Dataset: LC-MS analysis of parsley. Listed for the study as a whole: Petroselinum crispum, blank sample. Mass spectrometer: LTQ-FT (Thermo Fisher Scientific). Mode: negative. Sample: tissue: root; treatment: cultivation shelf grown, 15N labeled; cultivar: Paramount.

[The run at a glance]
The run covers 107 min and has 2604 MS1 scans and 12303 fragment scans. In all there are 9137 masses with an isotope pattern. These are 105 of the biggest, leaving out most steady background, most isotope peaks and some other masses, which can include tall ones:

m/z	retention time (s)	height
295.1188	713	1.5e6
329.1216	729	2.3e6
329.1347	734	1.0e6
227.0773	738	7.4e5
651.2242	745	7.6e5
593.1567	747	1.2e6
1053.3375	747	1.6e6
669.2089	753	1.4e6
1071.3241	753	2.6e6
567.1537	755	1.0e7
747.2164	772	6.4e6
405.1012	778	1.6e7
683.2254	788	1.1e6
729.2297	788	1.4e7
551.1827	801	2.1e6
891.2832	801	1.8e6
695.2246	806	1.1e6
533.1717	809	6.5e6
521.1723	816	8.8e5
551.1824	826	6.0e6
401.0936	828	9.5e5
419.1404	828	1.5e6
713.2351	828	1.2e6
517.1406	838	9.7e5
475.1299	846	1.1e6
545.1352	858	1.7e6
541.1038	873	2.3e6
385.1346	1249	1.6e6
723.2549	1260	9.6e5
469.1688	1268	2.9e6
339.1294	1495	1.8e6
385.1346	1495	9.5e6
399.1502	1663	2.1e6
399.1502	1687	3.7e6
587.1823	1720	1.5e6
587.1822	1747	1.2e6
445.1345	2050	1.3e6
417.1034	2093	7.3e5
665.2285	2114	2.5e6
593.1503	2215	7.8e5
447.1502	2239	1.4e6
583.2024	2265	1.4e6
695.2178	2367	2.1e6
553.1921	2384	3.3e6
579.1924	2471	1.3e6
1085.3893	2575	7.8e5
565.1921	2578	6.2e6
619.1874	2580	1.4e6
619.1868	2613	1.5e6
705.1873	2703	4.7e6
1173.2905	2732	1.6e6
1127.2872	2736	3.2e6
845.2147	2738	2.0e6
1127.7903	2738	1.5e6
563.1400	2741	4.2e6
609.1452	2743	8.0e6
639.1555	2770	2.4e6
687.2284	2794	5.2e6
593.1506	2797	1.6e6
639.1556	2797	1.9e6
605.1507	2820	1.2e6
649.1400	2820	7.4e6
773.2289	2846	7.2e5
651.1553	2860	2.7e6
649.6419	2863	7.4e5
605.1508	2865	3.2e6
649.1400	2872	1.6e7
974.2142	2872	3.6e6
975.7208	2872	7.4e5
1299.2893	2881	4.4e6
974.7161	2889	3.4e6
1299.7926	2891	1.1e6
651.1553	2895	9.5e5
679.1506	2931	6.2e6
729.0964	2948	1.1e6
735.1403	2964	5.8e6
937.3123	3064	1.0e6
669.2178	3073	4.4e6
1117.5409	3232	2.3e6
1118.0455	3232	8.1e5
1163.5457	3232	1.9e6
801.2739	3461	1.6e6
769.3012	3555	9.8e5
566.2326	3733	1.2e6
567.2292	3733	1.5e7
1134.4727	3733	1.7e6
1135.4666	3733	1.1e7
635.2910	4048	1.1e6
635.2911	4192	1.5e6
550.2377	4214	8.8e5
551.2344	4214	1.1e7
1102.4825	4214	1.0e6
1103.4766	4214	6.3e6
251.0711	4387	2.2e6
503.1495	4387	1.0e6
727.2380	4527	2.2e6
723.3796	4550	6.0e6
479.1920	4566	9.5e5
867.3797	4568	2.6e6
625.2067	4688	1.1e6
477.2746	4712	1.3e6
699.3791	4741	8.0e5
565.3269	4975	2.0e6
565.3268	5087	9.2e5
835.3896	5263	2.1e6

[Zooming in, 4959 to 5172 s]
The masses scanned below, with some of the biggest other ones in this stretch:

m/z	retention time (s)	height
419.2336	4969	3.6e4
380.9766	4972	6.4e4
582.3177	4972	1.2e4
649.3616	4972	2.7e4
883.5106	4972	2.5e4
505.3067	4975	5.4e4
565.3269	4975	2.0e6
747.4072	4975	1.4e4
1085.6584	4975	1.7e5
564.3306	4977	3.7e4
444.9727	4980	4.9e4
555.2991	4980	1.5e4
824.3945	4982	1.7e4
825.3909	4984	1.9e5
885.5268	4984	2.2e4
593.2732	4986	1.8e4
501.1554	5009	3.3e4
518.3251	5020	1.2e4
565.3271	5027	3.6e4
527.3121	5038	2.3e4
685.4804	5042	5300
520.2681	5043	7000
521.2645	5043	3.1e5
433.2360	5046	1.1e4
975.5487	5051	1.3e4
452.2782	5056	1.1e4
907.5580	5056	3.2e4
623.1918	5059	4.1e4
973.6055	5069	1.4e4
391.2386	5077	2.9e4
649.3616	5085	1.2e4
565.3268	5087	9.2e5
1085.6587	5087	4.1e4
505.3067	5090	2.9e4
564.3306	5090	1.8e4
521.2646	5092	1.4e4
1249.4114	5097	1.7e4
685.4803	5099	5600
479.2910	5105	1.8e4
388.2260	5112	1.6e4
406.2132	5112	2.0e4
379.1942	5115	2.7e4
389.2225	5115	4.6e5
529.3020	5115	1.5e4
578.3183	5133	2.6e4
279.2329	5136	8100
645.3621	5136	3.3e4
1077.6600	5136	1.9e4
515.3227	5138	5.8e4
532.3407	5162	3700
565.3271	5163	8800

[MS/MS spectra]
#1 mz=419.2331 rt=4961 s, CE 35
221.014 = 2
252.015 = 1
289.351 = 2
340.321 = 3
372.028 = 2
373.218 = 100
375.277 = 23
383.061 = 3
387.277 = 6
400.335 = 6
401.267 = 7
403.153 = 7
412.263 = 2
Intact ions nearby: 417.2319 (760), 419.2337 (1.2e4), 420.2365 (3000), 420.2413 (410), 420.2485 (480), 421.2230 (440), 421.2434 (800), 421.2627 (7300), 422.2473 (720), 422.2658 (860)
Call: Ranked ion formulas (unconfirmed): C26H31N2O3-, score 0.15.

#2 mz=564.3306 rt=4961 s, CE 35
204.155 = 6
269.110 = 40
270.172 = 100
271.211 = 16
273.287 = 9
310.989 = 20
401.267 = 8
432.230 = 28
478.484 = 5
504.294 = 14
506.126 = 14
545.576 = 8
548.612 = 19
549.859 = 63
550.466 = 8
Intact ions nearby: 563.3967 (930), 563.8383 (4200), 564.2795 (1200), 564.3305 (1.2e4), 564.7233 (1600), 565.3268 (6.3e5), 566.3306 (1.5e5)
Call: Ion formula C27H51NO9P-; adduct and structure open. This scan alone may not settle the call. The spectrum may be mixed.
Peak formulas, by exact mass: 270.172 C14H24NO4- | 401.267 C18H42O7P- | 432.230 C24H35NO4P-

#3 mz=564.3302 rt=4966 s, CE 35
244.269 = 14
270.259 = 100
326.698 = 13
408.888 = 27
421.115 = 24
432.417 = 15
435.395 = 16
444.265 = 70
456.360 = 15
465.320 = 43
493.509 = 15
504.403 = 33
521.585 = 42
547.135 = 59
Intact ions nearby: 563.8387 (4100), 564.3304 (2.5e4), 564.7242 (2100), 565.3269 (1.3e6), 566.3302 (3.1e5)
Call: Ion formula C27H51NO9P-; adduct and structure open. This scan alone may not settle the call. Some main peaks are unassigned, so the spectrum may be mixed.

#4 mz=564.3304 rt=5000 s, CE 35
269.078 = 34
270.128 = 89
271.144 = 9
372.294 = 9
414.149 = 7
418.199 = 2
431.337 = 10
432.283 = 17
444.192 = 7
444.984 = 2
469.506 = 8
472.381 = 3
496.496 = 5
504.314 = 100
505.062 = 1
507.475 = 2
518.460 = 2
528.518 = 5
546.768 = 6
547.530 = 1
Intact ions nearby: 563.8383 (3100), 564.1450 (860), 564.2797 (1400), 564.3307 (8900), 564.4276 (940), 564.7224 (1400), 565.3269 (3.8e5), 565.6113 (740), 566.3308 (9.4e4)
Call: Best ion formula, uncertain: C27H51NO9P-. The spectrum may be mixed.

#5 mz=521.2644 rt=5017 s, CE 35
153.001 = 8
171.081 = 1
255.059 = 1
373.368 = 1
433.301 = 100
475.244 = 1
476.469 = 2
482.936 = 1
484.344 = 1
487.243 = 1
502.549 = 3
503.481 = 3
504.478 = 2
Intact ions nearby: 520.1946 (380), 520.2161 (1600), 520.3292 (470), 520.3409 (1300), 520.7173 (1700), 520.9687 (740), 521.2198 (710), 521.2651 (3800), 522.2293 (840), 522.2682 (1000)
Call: Ranked ion formulas (unconfirmed): C31H38FN2O2S-, score 0.50.

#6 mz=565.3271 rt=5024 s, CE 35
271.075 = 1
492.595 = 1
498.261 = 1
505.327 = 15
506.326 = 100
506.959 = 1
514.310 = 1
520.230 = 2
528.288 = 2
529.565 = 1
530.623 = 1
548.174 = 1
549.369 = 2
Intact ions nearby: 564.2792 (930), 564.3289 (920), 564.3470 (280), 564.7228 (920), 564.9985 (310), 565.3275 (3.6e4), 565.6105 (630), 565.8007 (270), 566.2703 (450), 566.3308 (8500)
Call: Ranked ion formulas (unconfirmed): C33H45N2O6-, score 0.26; C26H50N2O9P-, score 0.20.

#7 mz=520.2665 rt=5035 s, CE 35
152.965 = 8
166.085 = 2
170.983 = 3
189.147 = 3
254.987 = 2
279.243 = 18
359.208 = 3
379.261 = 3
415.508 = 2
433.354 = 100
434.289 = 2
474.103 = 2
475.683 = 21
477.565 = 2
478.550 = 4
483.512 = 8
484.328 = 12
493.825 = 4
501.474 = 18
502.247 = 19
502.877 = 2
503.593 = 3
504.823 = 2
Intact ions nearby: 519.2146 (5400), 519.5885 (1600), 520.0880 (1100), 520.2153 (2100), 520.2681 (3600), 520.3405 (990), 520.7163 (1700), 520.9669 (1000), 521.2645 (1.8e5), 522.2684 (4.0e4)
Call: Best ion formula, uncertain: C24H43NO9P-. This scan alone may not settle the call. Some main peaks are unassigned, so the spectrum may be mixed. The spectrum may be mixed.

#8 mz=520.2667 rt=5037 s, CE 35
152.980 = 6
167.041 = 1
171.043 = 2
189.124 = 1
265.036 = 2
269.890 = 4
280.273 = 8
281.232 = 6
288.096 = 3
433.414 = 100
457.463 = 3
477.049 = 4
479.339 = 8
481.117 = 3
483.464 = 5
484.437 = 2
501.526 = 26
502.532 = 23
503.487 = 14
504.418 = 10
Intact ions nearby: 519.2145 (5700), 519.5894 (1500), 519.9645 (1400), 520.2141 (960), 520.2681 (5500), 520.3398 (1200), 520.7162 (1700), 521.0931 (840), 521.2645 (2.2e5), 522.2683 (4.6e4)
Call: Best ion formula, uncertain: C24H43NO9P-. This scan alone may not settle the call. Some main peaks are unassigned, so the spectrum may be mixed. The spectrum may be mixed.

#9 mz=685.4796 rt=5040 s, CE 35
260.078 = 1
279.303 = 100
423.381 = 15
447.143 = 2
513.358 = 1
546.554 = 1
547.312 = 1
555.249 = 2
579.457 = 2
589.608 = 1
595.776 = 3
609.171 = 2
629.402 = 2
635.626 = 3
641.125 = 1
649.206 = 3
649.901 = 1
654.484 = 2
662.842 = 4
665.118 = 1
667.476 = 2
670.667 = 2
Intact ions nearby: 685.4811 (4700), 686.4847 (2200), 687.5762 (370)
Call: Best ion formula, uncertain: C38H70O8P-. This scan alone may not settle the call. Some main peaks are unassigned, so the spectrum may be mixed.

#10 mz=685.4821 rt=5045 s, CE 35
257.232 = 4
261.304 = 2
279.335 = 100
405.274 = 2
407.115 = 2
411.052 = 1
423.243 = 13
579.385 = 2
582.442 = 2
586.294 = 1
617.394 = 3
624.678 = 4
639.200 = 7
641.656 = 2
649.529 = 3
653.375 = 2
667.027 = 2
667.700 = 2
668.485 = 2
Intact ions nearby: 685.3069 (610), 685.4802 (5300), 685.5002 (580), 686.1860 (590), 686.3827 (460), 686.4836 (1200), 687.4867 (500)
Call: Best ion formula, uncertain: C38H70O8P-. This scan alone may not settle the call. Some main peaks are unassigned, so the spectrum may be mixed.

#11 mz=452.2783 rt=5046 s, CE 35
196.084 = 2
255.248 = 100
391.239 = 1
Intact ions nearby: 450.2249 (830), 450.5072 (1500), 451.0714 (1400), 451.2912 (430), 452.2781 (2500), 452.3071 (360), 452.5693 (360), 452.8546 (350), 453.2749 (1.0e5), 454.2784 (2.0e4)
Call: Ion formula C21H43NO7P-; adduct and structure open. This scan alone may not settle the call.

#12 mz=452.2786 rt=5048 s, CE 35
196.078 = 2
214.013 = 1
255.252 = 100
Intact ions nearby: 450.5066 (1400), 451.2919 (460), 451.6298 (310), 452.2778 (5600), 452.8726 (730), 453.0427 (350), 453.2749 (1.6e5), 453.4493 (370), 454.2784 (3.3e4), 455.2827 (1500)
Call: Ion formula C21H43NO7P-; adduct and structure open. This scan alone may not settle the call.

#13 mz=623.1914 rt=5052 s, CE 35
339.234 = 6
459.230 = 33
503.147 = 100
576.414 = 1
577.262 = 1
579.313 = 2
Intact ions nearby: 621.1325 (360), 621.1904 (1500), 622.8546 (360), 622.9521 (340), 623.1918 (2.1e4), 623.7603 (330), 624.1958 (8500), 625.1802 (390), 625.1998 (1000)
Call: Ranked ion formulas (unconfirmed): C29H36O13P-, score 0.17.

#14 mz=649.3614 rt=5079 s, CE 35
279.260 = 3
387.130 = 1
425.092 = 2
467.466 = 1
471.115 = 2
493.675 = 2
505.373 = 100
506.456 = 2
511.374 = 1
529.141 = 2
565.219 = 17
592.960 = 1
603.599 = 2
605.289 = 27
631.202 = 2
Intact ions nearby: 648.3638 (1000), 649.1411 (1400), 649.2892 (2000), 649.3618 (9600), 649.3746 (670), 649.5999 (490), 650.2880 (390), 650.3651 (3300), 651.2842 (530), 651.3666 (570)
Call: Ranked ion formulas (unconfirmed): C32H57O11S-, score 0.11.

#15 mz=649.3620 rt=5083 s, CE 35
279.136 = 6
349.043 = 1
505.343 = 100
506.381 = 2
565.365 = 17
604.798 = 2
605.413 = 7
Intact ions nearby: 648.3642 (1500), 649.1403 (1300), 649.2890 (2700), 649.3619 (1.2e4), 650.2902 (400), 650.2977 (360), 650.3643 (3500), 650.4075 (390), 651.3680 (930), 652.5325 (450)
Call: Ranked ion formulas (unconfirmed): C34H54N2O8P-, score 0.16.

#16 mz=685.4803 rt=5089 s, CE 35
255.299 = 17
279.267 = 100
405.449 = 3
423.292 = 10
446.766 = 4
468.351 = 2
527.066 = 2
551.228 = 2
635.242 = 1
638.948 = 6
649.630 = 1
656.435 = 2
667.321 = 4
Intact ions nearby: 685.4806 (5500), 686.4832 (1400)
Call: Best ion formula, uncertain: C38H70O8P-. This scan alone may not settle the call. Some main peaks are unassigned, so the spectrum may be mixed.

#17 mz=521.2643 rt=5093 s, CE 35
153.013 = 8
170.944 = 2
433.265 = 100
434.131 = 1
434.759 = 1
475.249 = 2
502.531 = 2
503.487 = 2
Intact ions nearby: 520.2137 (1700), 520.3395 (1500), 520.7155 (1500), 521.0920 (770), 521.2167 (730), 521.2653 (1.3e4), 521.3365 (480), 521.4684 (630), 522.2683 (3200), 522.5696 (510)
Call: Ranked ion formulas (unconfirmed): C31H38FN2O2S-, score 0.41.

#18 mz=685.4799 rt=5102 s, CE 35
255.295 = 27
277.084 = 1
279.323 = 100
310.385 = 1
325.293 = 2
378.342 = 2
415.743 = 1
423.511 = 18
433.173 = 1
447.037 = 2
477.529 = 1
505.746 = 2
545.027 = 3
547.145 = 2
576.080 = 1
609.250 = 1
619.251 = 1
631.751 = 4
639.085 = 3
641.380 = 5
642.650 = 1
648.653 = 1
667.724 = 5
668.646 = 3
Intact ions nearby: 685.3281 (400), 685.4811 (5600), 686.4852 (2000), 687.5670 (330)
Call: Best ion formula, uncertain: C38H70O8P-. This scan alone may not settle the call. Some main peaks are unassigned, so the spectrum may be mixed.

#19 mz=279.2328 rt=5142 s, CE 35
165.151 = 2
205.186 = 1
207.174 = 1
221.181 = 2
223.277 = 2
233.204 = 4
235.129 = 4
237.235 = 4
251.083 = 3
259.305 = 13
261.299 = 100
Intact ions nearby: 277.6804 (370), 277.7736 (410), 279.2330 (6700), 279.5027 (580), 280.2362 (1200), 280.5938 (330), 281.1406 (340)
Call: Best ion formula, uncertain: C18H31O2-. Some main peaks are unassigned, so the spectrum may be mixed.

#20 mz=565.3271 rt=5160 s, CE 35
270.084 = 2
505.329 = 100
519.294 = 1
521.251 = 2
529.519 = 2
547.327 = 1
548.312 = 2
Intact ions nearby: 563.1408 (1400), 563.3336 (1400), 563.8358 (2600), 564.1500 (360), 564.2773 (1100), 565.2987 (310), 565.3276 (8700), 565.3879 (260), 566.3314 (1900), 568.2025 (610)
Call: Ranked ion formulas (unconfirmed): C26H50N2O9P-, score 0.17.

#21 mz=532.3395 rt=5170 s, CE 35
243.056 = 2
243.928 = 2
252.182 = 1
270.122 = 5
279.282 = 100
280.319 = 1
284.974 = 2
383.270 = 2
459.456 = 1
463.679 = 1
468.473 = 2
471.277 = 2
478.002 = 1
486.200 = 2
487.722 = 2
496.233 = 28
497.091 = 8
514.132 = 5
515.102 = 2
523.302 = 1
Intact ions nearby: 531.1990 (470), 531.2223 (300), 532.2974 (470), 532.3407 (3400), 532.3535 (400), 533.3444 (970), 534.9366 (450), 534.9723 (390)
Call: Ranked ion formulas (unconfirmed): C29H46N3O6-, score 0.19.

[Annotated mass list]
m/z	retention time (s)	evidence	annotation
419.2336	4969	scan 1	unassigned
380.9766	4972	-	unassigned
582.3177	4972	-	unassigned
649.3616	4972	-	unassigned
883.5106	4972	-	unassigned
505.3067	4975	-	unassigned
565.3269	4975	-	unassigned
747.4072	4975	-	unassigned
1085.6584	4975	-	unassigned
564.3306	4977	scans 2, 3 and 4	probably C27H51NO9P- (the spectrum may be mixed)
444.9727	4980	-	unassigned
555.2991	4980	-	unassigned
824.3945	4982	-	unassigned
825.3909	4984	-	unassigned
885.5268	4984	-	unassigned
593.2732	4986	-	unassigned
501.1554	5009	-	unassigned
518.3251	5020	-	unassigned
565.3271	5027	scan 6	unassigned
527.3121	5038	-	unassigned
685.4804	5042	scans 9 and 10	tentatively C38H70O8P- (the spectrum may be mixed)
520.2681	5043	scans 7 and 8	tentatively C24H43NO9P- (the spectrum may be mixed)
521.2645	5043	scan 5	unassigned
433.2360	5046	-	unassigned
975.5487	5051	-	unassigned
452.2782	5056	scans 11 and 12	probably C21H43NO7P-
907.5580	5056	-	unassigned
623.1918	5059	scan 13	unassigned
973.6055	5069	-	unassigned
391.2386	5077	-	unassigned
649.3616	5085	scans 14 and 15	unassigned
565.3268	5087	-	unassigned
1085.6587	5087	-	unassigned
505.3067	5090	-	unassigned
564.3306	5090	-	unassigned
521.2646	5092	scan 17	unassigned
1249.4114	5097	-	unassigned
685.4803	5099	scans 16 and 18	tentatively C38H70O8P- (the spectrum may be mixed)
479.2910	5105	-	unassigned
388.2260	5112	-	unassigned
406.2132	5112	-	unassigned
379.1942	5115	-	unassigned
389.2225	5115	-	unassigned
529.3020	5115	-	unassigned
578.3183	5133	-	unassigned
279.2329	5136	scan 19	tentatively C18H31O2- (the spectrum may be mixed)
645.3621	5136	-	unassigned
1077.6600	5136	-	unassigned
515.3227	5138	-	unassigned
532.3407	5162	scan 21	unassigned
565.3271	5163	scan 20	unassigned